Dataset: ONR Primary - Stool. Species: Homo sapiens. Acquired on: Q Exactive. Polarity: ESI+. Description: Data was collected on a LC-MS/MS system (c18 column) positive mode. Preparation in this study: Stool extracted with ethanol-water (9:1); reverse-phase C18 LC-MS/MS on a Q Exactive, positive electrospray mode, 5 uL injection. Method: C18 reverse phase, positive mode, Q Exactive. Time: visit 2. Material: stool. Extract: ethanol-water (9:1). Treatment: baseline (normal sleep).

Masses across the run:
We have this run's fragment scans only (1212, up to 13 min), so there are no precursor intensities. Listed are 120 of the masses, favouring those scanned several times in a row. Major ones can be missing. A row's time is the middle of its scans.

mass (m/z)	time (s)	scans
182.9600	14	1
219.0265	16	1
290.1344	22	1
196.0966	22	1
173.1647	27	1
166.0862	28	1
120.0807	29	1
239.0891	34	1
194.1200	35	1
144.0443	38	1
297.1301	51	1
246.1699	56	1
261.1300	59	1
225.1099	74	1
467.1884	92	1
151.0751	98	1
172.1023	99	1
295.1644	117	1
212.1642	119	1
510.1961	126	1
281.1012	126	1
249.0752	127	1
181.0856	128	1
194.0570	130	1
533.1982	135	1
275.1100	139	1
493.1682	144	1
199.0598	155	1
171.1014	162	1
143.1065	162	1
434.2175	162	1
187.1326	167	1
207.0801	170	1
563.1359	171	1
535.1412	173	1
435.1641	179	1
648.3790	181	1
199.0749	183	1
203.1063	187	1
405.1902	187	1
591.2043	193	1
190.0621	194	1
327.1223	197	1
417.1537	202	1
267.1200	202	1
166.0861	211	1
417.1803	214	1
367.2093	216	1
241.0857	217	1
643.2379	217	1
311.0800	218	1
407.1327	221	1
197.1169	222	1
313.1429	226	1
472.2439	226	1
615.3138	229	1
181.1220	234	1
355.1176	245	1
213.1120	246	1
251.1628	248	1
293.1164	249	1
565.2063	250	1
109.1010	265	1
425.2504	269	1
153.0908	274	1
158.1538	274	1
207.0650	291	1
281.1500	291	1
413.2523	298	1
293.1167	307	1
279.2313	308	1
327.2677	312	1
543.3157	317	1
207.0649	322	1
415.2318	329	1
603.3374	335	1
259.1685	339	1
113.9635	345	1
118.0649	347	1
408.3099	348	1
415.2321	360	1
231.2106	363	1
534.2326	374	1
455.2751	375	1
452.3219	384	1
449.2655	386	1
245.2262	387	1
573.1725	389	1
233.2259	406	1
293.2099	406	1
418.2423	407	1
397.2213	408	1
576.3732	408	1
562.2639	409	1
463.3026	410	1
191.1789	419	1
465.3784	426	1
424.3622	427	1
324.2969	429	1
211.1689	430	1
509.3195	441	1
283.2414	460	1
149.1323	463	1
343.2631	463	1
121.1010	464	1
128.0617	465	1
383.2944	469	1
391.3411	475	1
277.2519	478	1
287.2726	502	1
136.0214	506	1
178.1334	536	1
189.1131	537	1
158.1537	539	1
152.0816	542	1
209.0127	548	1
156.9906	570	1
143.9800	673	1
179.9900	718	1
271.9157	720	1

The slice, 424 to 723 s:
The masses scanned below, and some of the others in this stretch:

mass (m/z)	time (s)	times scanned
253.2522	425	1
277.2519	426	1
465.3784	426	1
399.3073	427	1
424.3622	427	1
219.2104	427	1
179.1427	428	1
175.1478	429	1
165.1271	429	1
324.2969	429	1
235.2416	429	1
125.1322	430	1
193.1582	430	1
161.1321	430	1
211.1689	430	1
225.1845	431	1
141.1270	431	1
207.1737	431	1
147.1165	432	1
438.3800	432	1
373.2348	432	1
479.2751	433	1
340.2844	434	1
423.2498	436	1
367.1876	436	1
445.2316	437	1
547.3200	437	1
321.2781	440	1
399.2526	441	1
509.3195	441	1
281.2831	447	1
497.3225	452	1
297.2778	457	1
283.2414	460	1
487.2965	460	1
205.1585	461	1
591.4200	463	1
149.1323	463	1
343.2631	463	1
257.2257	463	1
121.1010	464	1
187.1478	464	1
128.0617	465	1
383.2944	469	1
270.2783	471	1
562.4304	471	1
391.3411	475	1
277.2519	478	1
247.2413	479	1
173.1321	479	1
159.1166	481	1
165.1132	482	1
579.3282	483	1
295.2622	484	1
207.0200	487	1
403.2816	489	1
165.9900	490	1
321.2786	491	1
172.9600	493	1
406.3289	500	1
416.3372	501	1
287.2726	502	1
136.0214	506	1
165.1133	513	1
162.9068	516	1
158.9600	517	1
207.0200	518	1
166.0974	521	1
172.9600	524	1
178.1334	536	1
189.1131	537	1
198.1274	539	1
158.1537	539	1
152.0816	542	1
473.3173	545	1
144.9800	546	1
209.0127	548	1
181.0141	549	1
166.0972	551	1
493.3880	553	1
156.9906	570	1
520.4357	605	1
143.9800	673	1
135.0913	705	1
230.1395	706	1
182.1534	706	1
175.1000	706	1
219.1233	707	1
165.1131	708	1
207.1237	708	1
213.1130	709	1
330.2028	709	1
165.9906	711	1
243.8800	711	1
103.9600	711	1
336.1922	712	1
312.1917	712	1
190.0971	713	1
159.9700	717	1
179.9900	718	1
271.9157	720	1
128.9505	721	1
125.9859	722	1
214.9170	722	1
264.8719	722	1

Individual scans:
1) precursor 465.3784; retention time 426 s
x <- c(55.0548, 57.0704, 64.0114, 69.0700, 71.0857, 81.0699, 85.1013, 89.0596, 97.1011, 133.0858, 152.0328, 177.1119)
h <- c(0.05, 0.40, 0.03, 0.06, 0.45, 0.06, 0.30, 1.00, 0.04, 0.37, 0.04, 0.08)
Composition C25H53O7+; not identified further. Confidence 1.00. Class: Organooxygen compounds.
Peaks: 97.1011 = C7H13+; 85.1013 = C6H13+; 81.0699 = C6H9+; 71.0857 = C5H11+; 69.0700 = C5H9+; 57.0704 = C4H9+; 55.0548 = C4H7+

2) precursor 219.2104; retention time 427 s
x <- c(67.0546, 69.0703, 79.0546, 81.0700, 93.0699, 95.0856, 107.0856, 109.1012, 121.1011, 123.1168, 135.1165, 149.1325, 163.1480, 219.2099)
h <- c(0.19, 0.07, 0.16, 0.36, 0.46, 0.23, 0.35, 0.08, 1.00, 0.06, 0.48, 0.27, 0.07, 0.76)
Composition C16H27+; not identified further. Confidence 1.00.
Peaks: 219.2099 = C16H27+ precursor; 163.1480 = C12H19+ (C4H8 lost); 149.1325 = C11H17+ (C5H10 lost); 135.1165 = C10H15+ (C6H12 lost); 123.1168 = C9H15+ (C7H12 lost); 121.1011 = C9H13+ (C7H14 lost); 109.1012 = C8H13+; 107.0856 = C8H11+; 95.0856 = C7H11+; 93.0699 = C7H9+; 81.0700 = C6H9+; 79.0546 = C6H7+; 69.0703 = C5H9+; 67.0546 = C5H7+

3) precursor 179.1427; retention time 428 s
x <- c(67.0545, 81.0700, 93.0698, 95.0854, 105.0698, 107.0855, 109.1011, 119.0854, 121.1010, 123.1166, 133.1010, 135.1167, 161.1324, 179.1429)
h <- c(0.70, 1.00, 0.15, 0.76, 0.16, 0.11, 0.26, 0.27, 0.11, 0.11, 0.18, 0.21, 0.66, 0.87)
Composition C12H19O+; not identified further. Confidence 1.00.
Peaks: 179.1429 = C12H19O+ precursor; 161.1324 = C12H17+ (H2O lost); 135.1167 = C10H15+ (C2H4O lost); 133.1010 = C10H13+ (C2H6O lost); 123.1166 = C9H15+ (C3H4O lost); 121.1010 = C9H13+ (C3H6O lost); 119.0854 = C9H11+ (C3H8O lost); 109.1011 = C8H13+ (C4H6O lost); 107.0855 = C8H11+ (C4H8O lost); 105.0698 = C8H9+ (C4H10O lost); 95.0854 = C7H11+ (C5H8O lost); 93.0698 = C7H9+ (C5H10O lost); 81.0700 = C6H9+ (C6H10O lost); 67.0545 = C5H7+

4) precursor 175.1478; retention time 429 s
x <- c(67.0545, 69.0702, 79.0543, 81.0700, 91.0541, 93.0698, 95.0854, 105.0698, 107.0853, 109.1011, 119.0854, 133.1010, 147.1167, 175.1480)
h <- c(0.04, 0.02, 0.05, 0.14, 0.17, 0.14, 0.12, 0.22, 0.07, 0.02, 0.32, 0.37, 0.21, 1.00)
Composition C13H19+; not identified further. May be an in-source fragment. Confidence 1.00.
Peaks: 175.1480 = C13H19+ precursor; 147.1167 = C11H15+ (C2H4 lost); 133.1010 = C10H13+ (C3H6 lost); 119.0854 = C9H11+ (C4H8 lost); 109.1011 = C8H13+ (C5H6 lost); 107.0853 = C8H11+ (C5H8 lost); 105.0698 = C8H9+ (C5H10 lost); 95.0854 = C7H11+ (C6H8 lost); 93.0698 = C7H9+ (C6H10 lost); 91.0541 = C7H7+ (C6H12 lost); 81.0700 = C6H9+ (C7H10 lost); 79.0543 = C6H7+ (C7H12 lost); 69.0702 = C5H9+; 67.0545 = C5H7+

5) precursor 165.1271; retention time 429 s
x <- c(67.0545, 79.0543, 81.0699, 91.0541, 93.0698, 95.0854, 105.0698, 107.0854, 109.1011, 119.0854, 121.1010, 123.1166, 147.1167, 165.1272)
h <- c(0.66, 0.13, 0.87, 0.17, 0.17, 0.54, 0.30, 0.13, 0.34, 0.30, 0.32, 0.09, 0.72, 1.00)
Composition C11H17O+; not identified further. Confidence 1.00. Class: Organooxygen compounds.
Peaks: 165.1272 = C11H17O+ precursor; 147.1167 = C11H15+ (H2O lost); 123.1166 = C9H15+ (C2H2O lost); 121.1010 = C9H13+ (C2H4O lost); 119.0854 = C9H11+ (C2H6O lost); 109.1011 = C8H13+ (C3H4O lost); 107.0854 = C8H11+ (C3H6O lost); 105.0698 = C8H9+ (C3H8O lost); 95.0854 = C7H11+ (C4H6O lost); 93.0698 = C7H9+ (C4H8O lost); 91.0541 = C7H7+ (C4H10O lost); 81.0699 = C6H9+ (C5H8O lost); 79.0543 = C6H7+ (C5H10O lost); 67.0545 = C5H7+ (C6H10O lost)

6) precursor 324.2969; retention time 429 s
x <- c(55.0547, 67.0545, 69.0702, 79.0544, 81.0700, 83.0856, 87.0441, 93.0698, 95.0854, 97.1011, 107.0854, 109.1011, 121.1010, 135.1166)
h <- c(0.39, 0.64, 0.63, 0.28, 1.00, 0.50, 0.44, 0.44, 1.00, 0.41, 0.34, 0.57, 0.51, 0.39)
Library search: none. Formula: undetermined. Fragments with one fitting formula: 121.1010 C9H13+, 109.1011 C8H13+, 107.0854 C8H11+, 97.1011 C7H13+, 95.0854 C7H11+, 93.0698 C7H9+, 87.0441 C4H7O2+, 83.0856 C6H11+, 81.0700 C6H9+, 79.0544 C6H7+, 69.0702 C5H9+, 67.0545 C5H7+, 55.0547 C4H7+.

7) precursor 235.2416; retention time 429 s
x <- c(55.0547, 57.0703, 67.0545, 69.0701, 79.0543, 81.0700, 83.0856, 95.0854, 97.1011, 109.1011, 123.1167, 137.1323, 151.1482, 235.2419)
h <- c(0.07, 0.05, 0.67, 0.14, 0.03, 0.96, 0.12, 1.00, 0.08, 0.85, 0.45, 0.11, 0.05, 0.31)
Composition C17H31+; not identified further. Confidence 1.00.
Structure candidates, most likely first: 0.14 heptadeca-8,10-dien-7-ol, CCCCCCC=CC=CC(O)CCCCCC as [M+H-H2O]+; 0.14 heptadeca-9,11-dien-8-ol, CCCCCC=CC=CC(O)CCCCCCC as [M+H-H2O]+; 0.13 heptadeca-7,9-dien-6-ol, CCCCCCCC=CC=CC(O)CCCCC as [M+H-H2O]+; 0.08 3Z,6Z,9Z-Heptadecatriene, CCC=CCC=CCC=CCCCCCCC as [M+H]+; 0.51 other
Peaks: 235.2419 = C17H31+ precursor; 151.1482 = C11H19+ (C6H12 lost); 137.1323 = C10H17+ (C7H14 lost); 123.1167 = C9H15+; 109.1011 = C8H13+; 97.1011 = C7H13+; 95.0854 = C7H11+; 83.0856 = C6H11+; 81.0700 = C6H9+; 69.0701 = C5H9+; 67.0545 = C5H7+; 57.0703 = C4H9+; 55.0547 = C4H7+

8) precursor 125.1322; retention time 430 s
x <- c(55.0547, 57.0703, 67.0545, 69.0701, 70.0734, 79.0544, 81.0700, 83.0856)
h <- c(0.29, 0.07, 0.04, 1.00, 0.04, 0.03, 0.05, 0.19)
Composition C9H17+; not identified further. Confidence 1.00.
Peaks: 83.0856 = C6H11+ (C3H6 lost); 81.0700 = C6H9+ (C3H8 lost); 69.0701 = C5H9+ (C4H8 lost); 57.0703 = C4H9+ (C5H8 lost); 55.0547 = C4H7+ (C5H10 lost)

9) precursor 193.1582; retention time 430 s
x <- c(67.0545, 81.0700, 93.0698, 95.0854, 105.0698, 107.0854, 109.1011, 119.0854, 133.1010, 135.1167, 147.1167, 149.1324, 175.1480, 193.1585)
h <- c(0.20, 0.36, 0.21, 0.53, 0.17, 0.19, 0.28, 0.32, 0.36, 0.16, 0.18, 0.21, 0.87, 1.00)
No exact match. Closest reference: 12-Hydroxy lauric acid, O=C(O)CCCCCCCCCCCO ([M+H-2H2O]+ 181.1587), shifted by +12.0000 (+C). That gives C13H21O+.
Peaks: 193.1585 = C13H21O+ precursor; 175.1480 = C13H19+ (H2O lost); 149.1324 = C11H17+ (C2H4O lost); 147.1167 = C11H15+ (C2H6O lost); 135.1167 = C10H15+ (C3H6O lost); 133.1010 = C10H13+ (C3H8O lost); 119.0854 = C9H11+ (C4H10O lost); 109.1011 = C8H13+ (C5H8O lost); 107.0854 = C8H11+ (C5H10O lost); 105.0698 = C8H9+ (C5H12O lost); 95.0854 = C7H11+ (C6H10O lost); 93.0698 = C7H9+; 81.0700 = C6H9+; 67.0545 = C5H7+

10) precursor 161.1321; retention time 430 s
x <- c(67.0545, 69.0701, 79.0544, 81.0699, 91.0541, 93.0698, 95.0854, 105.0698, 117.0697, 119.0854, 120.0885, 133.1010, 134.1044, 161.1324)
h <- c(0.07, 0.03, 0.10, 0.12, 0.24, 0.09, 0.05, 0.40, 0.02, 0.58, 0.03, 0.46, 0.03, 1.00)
Composition C12H17+; not identified further. Confidence 0.99.
Peaks: 161.1324 = C12H17+ precursor; 133.1010 = C10H13+ (C2H4 lost); 119.0854 = C9H11+ (C3H6 lost); 105.0698 = C8H9+ (C4H8 lost); 95.0854 = C7H11+ (C5H6 lost); 93.0698 = C7H9+ (C5H8 lost); 91.0541 = C7H7+ (C5H10 lost); 81.0699 = C6H9+ (C6H8 lost); 79.0544 = C6H7+ (C6H10 lost); 69.0701 = C5H9+ (C7H8 lost); 67.0545 = C5H7+ (C7H10 lost)

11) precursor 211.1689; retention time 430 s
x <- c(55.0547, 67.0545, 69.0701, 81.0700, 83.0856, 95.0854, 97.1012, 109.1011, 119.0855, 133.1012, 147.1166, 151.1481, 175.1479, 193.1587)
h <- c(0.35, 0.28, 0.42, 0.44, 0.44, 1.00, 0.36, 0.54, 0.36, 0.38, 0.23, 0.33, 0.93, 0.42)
Likely the lipid FA 13:1;O (C13H24O3, [M+H-H2O]+). Confidence 0.74.
Peaks: 193.1587 = C13H21O+ (H2O lost); 175.1479 = C13H19+ (2 H2O lost); 151.1481 = C11H19+ (C2H4O2 lost); 147.1166 = C11H15+; 133.1012 = C10H13+; 109.1011 = C8H13+; 97.1012 = C7H13+; 95.0854 = C7H11+; 83.0856 = C6H11+; 81.0700 = C6H9+; 69.0701 = C5H9+; 67.0545 = C5H7+; 55.0547 = C4H7+

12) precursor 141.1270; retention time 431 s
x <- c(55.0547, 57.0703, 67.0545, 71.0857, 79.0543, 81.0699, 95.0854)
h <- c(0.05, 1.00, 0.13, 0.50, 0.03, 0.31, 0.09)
Composition C9H17O+; not identified further. Confidence 1.00.
Peaks: 95.0854 = C7H11+ (C2H6O lost); 81.0699 = C6H9+ (C3H8O lost); 71.0857 = C5H11+ (C4H6O lost); 67.0545 = C5H7+ (C4H10O lost); 57.0703 = C4H9+ (C5H8O lost); 55.0547 = C4H7+ (C5H10O lost)

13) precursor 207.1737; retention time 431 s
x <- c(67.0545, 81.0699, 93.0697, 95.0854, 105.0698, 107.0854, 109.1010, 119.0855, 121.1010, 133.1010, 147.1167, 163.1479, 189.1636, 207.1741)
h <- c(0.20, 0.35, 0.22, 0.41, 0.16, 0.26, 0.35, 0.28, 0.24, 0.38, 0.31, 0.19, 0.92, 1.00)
Composition C14H23O+; not identified further. Confidence 1.00.
Peaks: 207.1741 = C14H23O+ precursor; 189.1636 = C14H21+ (H2O lost); 163.1479 = C12H19+ (C2H4O lost); 147.1167 = C11H15+ (C3H8O lost); 133.1010 = C10H13+ (C4H10O lost); 121.1010 = C9H13+ (C5H10O lost); 119.0855 = C9H11+ (C5H12O lost); 109.1010 = C8H13+ (C6H10O lost); 107.0854 = C8H11+; 105.0698 = C8H9+; 95.0854 = C7H11+; 93.0697 = C7H9+; 81.0699 = C6H9+; 67.0545 = C5H7+

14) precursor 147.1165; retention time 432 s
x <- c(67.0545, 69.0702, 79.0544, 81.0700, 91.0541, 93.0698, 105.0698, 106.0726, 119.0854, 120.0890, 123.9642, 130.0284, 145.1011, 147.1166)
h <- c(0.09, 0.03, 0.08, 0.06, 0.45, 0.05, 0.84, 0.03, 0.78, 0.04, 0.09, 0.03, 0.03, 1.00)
Composition C11H15+; not identified further. Confidence 1.00.
Peaks: 147.1166 = C11H15+ precursor; 119.0854 = C9H11+ (C2H4 lost); 105.0698 = C8H9+ (C3H6 lost); 93.0698 = C7H9+ (C4H6 lost); 91.0541 = C7H7+ (C4H8 lost); 81.0700 = C6H9+ (C5H6 lost); 79.0544 = C6H7+ (C5H8 lost); 67.0545 = C5H7+ (C6H8 lost)

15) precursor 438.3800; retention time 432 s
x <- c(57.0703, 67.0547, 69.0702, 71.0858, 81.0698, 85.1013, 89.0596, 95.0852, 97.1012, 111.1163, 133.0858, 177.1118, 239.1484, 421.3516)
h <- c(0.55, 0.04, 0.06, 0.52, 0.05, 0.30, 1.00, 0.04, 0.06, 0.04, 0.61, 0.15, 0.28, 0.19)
C23H52NO6+; most likely C23H48O6 as [M+NH4]+. No structure assigned. Confidence 0.98. Class: Organooxygen compounds.
Peaks: 421.3516 = C23H49O6+ (NH3 lost); 239.1484 = C10H23O6+; 97.1012 = C7H13+; 85.1013 = C6H13+; 81.0698 = C6H9+; 71.0858 = C5H11+; 69.0702 = C5H9+; 57.0703 = C4H9+

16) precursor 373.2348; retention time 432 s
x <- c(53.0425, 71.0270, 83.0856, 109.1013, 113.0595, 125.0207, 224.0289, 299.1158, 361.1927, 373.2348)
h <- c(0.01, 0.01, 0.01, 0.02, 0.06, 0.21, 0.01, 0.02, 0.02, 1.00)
Best ion formula, uncertain: C21H34NaO4+. Confidence 0.74.
Peaks: 373.2348 = C21H34NaO4+ precursor; 125.0207 = C4H6NaO3+; 113.0595 = C6H9O2+; 109.1013 = C8H13+; 83.0856 = C6H11+

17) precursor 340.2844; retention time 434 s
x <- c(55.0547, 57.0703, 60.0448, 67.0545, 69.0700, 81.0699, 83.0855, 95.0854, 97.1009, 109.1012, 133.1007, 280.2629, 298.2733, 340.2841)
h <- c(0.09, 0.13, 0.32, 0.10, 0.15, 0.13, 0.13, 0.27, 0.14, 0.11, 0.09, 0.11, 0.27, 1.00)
Composition C20H38NO3+; not identified further. Confidence 1.00.
Peaks: 340.2841 = C20H38NO3+ precursor; 298.2733 = C18H36NO2+ (C2H2O lost); 280.2629 = C18H34NO+ (C2H4O2 lost); 133.1007 = C10H13+; 109.1012 = C8H13+; 97.1009 = C7H13+; 95.0854 = C7H11+; 83.0855 = C6H11+; 81.0699 = C6H9+; 69.0700 = C5H9+; 67.0545 = C5H7+; 60.0448 = C2H6NO+; 57.0703 = C4H9+; 55.0547 = C4H7+

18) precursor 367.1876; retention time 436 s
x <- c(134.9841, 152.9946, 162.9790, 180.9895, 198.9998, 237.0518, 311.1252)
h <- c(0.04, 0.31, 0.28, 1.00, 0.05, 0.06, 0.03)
C16H32O7P+; most likely C16H31O7P as [M+H]+. No structure assigned. Confidence 0.94. Class: Organic phosphonic acids and derivatives.
Structure candidates for C16H31O7P [M+H]+, most likely first: 0.07 CCCCOC(=O)CC(C(=O)O)P(=O)(OCCCC)OCCCC (in silico); 0.05 CCCCOC(=O)CC(C(=O)OCCCC)P(=O)(OCC)OCC (in silico); 0.88 other
Peaks: 237.0518 = C8H14O6P+; 198.9998 = C4H8O7P+; 180.9895 = C4H6O6P+; 162.9790 = C4H4O5P+; 152.9946 = C3H6O5P+; 134.9841 = C3H4O4P+

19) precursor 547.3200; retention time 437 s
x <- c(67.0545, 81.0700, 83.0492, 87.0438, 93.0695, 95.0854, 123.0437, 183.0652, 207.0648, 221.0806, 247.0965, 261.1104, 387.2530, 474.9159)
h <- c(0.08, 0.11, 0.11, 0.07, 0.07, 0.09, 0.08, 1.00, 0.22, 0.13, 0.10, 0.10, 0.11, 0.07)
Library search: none. Formula: undetermined. Fragments with one fitting formula: 123.0437 C7H7O2+, 95.0854 C7H11+, 93.0695 C7H9+, 87.0438 C4H7O2+, 83.0492 C5H7O+, 81.0700 C6H9+, 67.0545 C5H7+.

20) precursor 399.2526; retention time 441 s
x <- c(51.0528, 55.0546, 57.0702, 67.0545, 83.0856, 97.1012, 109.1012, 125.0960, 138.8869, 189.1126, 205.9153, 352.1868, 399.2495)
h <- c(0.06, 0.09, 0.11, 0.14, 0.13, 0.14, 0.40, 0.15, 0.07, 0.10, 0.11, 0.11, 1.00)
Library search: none. Formula candidates: C25H35O4+, score 0.88. If C25H35O4+: fragment formulas: 189.1126 C9H17O4+, 125.0960 C8H13O+, 109.1012 C8H13+, 97.1012 C7H13+, 83.0856 C6H11+, 67.0545 C5H7+, 57.0702 C4H9+, 55.0546 C4H7+.

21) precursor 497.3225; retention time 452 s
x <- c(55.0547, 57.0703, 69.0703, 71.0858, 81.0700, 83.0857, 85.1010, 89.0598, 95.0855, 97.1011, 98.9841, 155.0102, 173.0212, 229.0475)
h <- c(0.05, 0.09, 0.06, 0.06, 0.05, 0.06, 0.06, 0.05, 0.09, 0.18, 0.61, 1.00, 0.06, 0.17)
[M+H]+ of LPG O-18:1, C24H49O8P. Confidence 0.94.
Peaks: 229.0475 = C6H14O7P+; 173.0212 = C3H10O6P+; 155.0102 = C3H8O5P+; 98.9841 = H4O4P+; 97.1011 = C7H13+; 95.0855 = C7H11+; 89.0598 = C4H9O2+; 85.1010 = C6H13+; 83.0857 = C6H11+; 81.0700 = C6H9+; 71.0858 = C5H11+; 69.0703 = C5H9+; 57.0703 = C4H9+; 55.0547 = C4H7+

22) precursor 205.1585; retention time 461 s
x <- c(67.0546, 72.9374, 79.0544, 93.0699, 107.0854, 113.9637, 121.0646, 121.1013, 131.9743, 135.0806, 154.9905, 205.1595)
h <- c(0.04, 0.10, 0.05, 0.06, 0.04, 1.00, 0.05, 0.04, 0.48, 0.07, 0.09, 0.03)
Composition C14H21O+; not identified further. Much of the strong signal is not assigned to this ion.

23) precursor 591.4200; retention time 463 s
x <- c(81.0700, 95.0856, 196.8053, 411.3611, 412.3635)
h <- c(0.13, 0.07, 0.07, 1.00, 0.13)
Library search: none. Formula: undetermined. Fragments with one fitting formula: 95.0856 C7H11+, 81.0700 C6H9+.

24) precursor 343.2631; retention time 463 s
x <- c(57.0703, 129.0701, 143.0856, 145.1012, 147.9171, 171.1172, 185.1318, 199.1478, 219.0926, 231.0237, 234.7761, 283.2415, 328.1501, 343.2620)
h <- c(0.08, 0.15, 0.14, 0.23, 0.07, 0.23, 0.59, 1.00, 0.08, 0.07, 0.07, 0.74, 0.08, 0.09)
Composition C23H35O2+; not identified further. Confidence 1.00.
Structure candidates for C23H38O4 [M+H-2H2O]+, most likely first: 0.11 Meteneprost, C=C1CC(O)C(C=CC(O)C(C)(C)CCCC)C1CC=CCCCC(=O)O; 0.89 other
Peaks: 343.2620 = C23H35O2+ precursor; 283.2415 = C21H31+ (C2H4O2 lost); 199.1478 = C15H19+; 185.1318 = C14H17+; 171.1172 = C13H15+; 145.1012 = C11H13+; 143.0856 = C11H11+; 129.0701 = C10H9+; 57.0703 = C4H9+

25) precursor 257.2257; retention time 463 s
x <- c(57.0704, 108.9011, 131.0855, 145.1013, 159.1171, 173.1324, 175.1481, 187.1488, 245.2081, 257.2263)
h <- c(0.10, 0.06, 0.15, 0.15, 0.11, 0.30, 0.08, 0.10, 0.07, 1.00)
Composition C19H29+; not identified further. Confidence 0.99.
Peaks: 257.2263 = C19H29+ precursor; 187.1488 = C14H19+ (C5H10 lost); 175.1481 = C13H19+ (C6H10 lost); 173.1324 = C13H17+ (C6H12 lost); 159.1171 = C12H15+ (C7H14 lost); 145.1013 = C11H13+; 131.0855 = C10H11+; 57.0704 = C4H9+

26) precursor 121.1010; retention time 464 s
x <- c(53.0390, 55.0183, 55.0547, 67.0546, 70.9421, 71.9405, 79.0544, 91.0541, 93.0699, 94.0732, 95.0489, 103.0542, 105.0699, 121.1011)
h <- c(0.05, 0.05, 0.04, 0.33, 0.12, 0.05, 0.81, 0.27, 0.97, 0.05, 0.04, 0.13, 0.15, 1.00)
Composition C9H13+; not identified further. Confidence 1.00.
Peaks: 121.1011 = C9H13+ precursor; 105.0699 = C8H9+ (CH4 lost); 93.0699 = C7H9+ (C2H4 lost); 91.0541 = C7H7+ (C2H6 lost); 79.0544 = C6H7+ (C3H6 lost); 67.0546 = C5H7+ (C4H6 lost); 55.0547 = C4H7+ (C5H6 lost); 53.0390 = C4H5+ (C5H8 lost)

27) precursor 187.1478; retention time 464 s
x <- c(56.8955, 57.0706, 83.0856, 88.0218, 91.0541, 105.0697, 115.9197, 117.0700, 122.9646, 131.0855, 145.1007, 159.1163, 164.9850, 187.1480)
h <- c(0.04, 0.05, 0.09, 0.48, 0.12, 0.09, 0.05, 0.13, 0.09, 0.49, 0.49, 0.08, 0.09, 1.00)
Composition C14H19+; not identified further. Confidence 1.00.
Peaks: 187.1480 = C14H19+ precursor; 159.1163 = C12H15+ (C2H4 lost); 145.1007 = C11H13+ (C3H6 lost); 131.0855 = C10H11+ (C4H8 lost); 117.0700 = C9H9+ (C5H10 lost); 105.0697 = C8H9+ (C6H10 lost); 91.0541 = C7H7+ (C7H12 lost); 83.0856 = C6H11+; 57.0706 = C4H9+

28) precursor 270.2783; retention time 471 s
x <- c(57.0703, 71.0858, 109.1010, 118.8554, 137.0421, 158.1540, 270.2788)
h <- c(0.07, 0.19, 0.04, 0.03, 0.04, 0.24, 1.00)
C17H36NO+; most likely C17H35NO as [M+H]+. No structure assigned. Confidence 0.96.
Structure candidates for C17H35NO [M+H]+, most likely first: 0.28 N,N-bis(2-ethylhexyl)formamide, CCCCC(CC)CN(C=O)CC(CC)CCCC; 0.06 N,N-dioctylformamide, CCCCCCCCN(C=O)CCCCCCCC; 0.04 N-octylnonanamide, CCCCCCCCNC(=O)CCCCCCCC; 0.62 other
Peaks: 270.2788 = C17H36NO+ precursor; 158.1540 = C9H20NO+; 109.1010 = C8H13+; 71.0858 = C5H11+; 57.0703 = C4H9+

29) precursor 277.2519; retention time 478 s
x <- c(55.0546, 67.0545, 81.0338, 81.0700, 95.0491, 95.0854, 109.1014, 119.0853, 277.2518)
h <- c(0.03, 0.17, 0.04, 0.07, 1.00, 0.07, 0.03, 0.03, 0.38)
Composition C19H33O+; not identified further. Confidence 1.00.
Structure candidates, most likely first: 0.08 1-(furan-2-yl)pentadecan-1-ol, CCCCCCCCCCCCCCC(O)c1ccco1 as [M+H-H2O]+; 0.06 2-[(E)-pentadec-1-enyl]furan, CCCCCCCCCCCCCC=Cc1ccco1 as [M+H]+; 0.86 other
Peaks: 277.2518 = C19H33O+ precursor; 95.0854 = C7H11+; 95.0491 = C6H7O+; 81.0700 = C6H9+; 67.0545 = C5H7+

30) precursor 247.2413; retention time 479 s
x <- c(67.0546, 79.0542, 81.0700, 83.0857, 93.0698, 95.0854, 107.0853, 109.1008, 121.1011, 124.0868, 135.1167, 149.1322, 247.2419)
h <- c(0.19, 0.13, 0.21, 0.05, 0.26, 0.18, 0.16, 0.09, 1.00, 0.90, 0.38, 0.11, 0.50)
Composition C18H31+; not identified further. Confidence 1.00.
Structure candidates, most likely first: 0.16 octadeca-7,9,12-trien-6-ol, CCCCCC=CCC=CC=CC(O)CCCCC as [M+H-H2O]+; 0.08 octadeca-9,12,15-trien-8-ol, CCC=CCC=CCC=CC(O)CCCCCCC as [M+H-H2O]+; 0.06 octadeca-3,6,9,12-tetraene, CCC=CCC=CCC=CCC=CCCCCC as [M+H]+; 0.70 other
Peaks: 247.2419 = C18H31+ precursor; 149.1322 = C11H17+ (C7H14 lost); 135.1167 = C10H15+; 121.1011 = C9H13+; 109.1008 = C8H13+; 107.0853 = C8H11+; 95.0854 = C7H11+; 93.0698 = C7H9+; 83.0857 = C6H11+; 81.0700 = C6H9+; 79.0542 = C6H7+; 67.0546 = C5H7+

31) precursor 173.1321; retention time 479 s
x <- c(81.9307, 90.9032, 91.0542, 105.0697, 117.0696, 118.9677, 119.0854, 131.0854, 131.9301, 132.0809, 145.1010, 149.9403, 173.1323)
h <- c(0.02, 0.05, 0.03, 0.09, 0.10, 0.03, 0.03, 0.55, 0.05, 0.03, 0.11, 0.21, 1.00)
Composition C13H17+; not identified further. Confidence 0.99.
Peaks: 173.1323 = C13H17+ precursor; 145.1010 = C11H13+ (C2H4 lost); 131.0854 = C10H11+ (C3H6 lost); 119.0854 = C9H11+ (C4H6 lost); 117.0696 = C9H9+ (C4H8 lost); 105.0697 = C8H9+ (C5H8 lost); 91.0542 = C7H7+ (C6H10 lost)

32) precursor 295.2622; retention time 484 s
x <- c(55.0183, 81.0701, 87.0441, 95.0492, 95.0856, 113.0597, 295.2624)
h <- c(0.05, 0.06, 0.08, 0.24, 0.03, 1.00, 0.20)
C19H35O2+; most likely C19H34O2 as [M+H]+. No structure assigned. Confidence 0.72.
Structure candidates for C19H34O2 [M+H]+, most likely first: 0.19 tridecyl (2E,4E)-hexa-2,4-dienoate, CC=CC=CC(=O)OCCCCCCCCCCCCC; 0.81 other
Peaks: 295.2624 = C19H35O2+ precursor; 113.0597 = C6H9O2+; 95.0492 = C6H7O+; 87.0441 = C4H7O2+; 81.0701 = C6H9+; 55.0183 = C3H3O+

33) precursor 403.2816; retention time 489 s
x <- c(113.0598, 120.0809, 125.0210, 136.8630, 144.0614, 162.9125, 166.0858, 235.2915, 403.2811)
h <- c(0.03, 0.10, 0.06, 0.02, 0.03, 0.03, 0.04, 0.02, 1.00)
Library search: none. Formula: undetermined. Fragments with one fitting formula: 120.0809 C8H10N+, 113.0598 C6H9O2+.

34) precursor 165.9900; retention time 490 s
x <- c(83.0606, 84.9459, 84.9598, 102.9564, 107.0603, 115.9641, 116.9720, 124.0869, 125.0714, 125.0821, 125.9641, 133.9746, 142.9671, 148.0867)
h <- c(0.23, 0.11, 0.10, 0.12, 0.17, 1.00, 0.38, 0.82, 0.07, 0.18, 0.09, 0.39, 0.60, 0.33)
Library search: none. Formula: undetermined.

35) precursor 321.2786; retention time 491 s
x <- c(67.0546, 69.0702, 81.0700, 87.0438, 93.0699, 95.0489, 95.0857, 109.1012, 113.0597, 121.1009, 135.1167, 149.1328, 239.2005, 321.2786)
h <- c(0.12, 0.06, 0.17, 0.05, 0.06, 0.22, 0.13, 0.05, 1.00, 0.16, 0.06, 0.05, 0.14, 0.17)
C21H37O2+; most likely C21H36O2 as [M+H]+. No structure assigned. Confidence 0.71.
Peaks: 321.2786 = C21H37O2+ precursor; 239.2005 = C15H27O2+ (C6H10 lost); 149.1328 = C11H17+; 135.1167 = C10H15+; 121.1009 = C9H13+; 113.0597 = C6H9O2+; 109.1012 = C8H13+; 95.0857 = C7H11+; 95.0489 = C6H7O+; 93.0699 = C7H9+; 87.0438 = C4H7O2+; 81.0700 = C6H9+; 69.0702 = C5H9+; 67.0546 = C5H7+

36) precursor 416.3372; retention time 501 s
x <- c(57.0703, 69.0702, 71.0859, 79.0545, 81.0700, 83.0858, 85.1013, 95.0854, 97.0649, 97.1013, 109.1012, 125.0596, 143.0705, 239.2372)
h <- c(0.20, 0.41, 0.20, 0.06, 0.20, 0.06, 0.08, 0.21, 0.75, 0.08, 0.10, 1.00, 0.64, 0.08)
C23H46NO5+; most likely C23H42O5 as [M+NH4]+. No structure assigned. Confidence 0.97.
Peaks: 239.2372 = C16H31O+; 143.0705 = C7H11O3+; 125.0596 = C7H9O2+; 109.1012 = C8H13+; 97.1013 = C7H13+; 97.0649 = C6H9O+; 95.0854 = C7H11+; 85.1013 = C6H13+; 83.0858 = C6H11+; 81.0700 = C6H9+; 79.0545 = C6H7+; 71.0859 = C5H11+; 69.0702 = C5H9+; 57.0703 = C4H9+

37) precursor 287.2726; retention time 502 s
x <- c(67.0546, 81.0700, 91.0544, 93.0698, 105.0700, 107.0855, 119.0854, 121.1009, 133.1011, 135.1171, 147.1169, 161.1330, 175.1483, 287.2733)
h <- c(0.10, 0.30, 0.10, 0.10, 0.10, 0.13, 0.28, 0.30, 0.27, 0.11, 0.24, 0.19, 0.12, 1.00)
Composition C21H35+; not identified further. Confidence 0.99.
Peaks: 287.2733 = C21H35+ precursor; 175.1483 = C13H19+; 161.1330 = C12H17+; 147.1169 = C11H15+; 135.1171 = C10H15+; 133.1011 = C10H13+; 121.1009 = C9H13+; 119.0854 = C9H11+; 107.0855 = C8H11+; 105.0700 = C8H9+; 93.0698 = C7H9+; 91.0544 = C7H7+; 81.0700 = C6H9+; 67.0546 = C5H7+

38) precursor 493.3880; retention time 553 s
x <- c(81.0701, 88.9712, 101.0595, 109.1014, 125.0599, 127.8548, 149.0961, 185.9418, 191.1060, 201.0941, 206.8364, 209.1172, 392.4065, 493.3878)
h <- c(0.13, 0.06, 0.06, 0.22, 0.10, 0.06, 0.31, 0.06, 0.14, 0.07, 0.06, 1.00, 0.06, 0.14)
Best ion formula, uncertain: C30H53O5+. Confidence 0.65.
Peaks: 493.3878 = C30H53O5+ precursor; 209.1172 = C12H17O3+; 191.1060 = C12H15O2+; 149.0961 = C10H13O+; 125.0599 = C7H9O2+; 109.1014 = C8H13+; 101.0595 = C5H9O2+; 81.0701 = C6H9+

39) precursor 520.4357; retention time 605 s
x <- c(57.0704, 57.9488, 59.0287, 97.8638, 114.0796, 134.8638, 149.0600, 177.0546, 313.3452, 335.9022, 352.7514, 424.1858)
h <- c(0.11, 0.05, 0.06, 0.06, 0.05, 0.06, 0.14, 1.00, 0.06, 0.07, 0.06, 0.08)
Composition C32H58NO4+; not identified further. This scan alone may not settle the call. Confidence 0.97.
Structure candidates for C32H54O4 [M+NH4]+, most likely first: 0.20 Docosyl trans-ferulate, CCCCCCCCCCCCCCCCCCCCCCOC(=O)C=Cc1ccc(O)c(OC)c1; 0.80 other
Peaks: 313.3452 = C21H45O+; 177.0546 = C10H9O3+; 149.0600 = C9H9O2+; 57.0704 = C4H9+

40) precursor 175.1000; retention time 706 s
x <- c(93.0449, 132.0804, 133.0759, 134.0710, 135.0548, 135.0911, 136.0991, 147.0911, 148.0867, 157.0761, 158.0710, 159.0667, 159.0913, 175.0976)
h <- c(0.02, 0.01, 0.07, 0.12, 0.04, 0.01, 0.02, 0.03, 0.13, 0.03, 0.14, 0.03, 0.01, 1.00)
Composition C9H11N4+; not identified further. Confidence 0.91.
Peaks: 175.0976 = C9H11N4+ precursor; 159.0667 = C8H7N4+ (CH4 lost); 158.0710 = C9H8N3+ (NH3 lost); 148.0867 = C8H10N3+ (HCN lost); 135.0911 = C8H11N2+ (CN2 lost); 134.0710 = C7H8N3+ (C2H3N lost); 133.0759 = C8H9N2+ (CH2N2 lost); 93.0449 = C5H5N2+ (C4H6N2 lost)

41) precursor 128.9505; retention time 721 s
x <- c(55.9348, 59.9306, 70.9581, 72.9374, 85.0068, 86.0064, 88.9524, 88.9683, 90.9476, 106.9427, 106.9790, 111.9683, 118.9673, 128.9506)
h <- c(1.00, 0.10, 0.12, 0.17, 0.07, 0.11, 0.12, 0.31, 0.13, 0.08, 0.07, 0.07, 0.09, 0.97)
Reads as inorganic or metal-containing ion. Confidence 0.80.

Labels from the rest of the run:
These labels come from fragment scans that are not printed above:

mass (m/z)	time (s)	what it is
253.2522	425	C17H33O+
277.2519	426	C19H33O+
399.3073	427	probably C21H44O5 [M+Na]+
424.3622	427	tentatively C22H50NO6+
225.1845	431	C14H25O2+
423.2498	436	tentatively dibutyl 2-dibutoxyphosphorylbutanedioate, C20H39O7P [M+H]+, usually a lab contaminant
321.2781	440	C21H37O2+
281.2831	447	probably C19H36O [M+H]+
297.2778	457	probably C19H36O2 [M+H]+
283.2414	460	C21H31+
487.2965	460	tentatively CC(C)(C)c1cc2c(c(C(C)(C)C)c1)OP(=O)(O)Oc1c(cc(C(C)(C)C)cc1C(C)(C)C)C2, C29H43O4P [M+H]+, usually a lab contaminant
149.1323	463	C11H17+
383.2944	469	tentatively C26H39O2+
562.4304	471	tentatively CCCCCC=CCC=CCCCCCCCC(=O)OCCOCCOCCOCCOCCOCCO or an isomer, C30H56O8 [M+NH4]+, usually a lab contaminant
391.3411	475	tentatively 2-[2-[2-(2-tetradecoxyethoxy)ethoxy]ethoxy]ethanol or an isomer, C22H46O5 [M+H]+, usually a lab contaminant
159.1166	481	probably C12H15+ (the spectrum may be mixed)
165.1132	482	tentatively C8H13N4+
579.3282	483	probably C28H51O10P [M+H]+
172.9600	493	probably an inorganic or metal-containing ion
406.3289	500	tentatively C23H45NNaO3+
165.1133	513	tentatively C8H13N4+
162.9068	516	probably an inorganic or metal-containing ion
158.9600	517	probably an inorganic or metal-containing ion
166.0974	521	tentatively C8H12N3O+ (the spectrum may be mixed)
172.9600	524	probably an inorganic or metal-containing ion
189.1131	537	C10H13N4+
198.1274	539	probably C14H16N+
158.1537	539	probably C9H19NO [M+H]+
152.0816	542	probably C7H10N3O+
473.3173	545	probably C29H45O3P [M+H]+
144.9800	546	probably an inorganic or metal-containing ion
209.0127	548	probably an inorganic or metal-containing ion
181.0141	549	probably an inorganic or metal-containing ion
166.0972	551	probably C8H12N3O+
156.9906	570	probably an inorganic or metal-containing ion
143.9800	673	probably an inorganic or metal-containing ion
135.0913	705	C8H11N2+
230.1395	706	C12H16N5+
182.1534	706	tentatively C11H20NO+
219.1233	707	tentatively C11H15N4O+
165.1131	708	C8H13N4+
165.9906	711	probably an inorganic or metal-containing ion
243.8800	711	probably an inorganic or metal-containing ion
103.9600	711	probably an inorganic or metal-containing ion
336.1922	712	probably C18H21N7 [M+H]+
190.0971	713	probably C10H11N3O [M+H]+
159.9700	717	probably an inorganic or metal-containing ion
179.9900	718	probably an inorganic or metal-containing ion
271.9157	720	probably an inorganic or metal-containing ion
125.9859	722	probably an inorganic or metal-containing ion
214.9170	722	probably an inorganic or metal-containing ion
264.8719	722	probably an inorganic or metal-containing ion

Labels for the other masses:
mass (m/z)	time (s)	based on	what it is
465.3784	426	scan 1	C25H53O7+
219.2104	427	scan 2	C16H27+
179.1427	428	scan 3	C12H19O+
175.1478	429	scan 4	C13H19+
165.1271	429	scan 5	C11H17O+
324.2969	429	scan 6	unassigned
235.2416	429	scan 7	C17H31+
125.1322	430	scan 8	C9H17+
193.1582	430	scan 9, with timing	probably [M+H-2H2O]+ of the molecule that gives 211.1689 (likely FA 13:1;O)
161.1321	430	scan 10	C12H17+
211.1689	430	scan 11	likely FA 13:1;O, C13H24O3 [M+H-H2O]+
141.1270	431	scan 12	C9H17O+
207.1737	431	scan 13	C14H23O+
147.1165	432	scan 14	C11H15+
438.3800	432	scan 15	probably C23H48O6 [M+NH4]+
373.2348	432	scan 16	tentatively C21H34NaO4+
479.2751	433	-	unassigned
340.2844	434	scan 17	C20H38NO3+
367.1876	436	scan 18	probably C16H31O7P [M+H]+
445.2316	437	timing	probably [M+Na]+ of the molecule that gives 423.2498 (tentatively dibutyl 2-dibutoxyphosphorylbutanedioate), usually a lab contaminant
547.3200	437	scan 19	unassigned
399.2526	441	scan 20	unassigned
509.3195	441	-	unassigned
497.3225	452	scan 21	LPG O-18:1, C24H49O8P [M+H]+
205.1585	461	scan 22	probably C14H21O+ (the spectrum may be mixed)
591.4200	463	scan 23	unassigned
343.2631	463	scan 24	C23H35O2+
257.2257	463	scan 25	C19H29+
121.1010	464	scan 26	C9H13+
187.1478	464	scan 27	C14H19+
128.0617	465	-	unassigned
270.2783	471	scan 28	probably C17H35NO [M+H]+
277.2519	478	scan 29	C19H33O+
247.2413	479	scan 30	C18H31+
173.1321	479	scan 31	C13H17+
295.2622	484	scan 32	probably C19H34O2 [M+H]+
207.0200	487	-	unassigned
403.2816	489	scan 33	unassigned
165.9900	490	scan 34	unassigned
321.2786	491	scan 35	probably C21H36O2 [M+H]+
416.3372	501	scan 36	probably C23H42O5 [M+NH4]+
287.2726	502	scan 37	C21H35+
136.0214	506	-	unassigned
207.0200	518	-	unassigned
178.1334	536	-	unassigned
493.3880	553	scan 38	tentatively C30H53O5+
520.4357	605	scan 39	probably C32H58NO4+
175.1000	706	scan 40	C9H11N4+
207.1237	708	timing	probably [M+NH4]+ of the molecule that gives 190.0971 (C10H11N3O)
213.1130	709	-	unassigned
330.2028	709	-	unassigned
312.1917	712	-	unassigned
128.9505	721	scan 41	probably an inorganic or metal-containing ion

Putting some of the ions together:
- At 430 s, 2 masses probably come from one molecule, likely FA 13:1;O (C13H24O3): 211.1689 [M+H-H2O]+ and 193.1582 [M+H-2H2O]+.
- At 436 s, 2 masses probably come from one molecule, tentatively dibutyl 2-dibutoxyphosphorylbutanedioate (C20H39O7P), usually a lab contaminant: 423.2498 [M+H]+ and 445.2316 [M+Na]+.
- At 713 s, 2 masses probably come from one molecule, C10H11N3O: 190.0971 [M+H]+ and 207.1237 [M+NH4]+.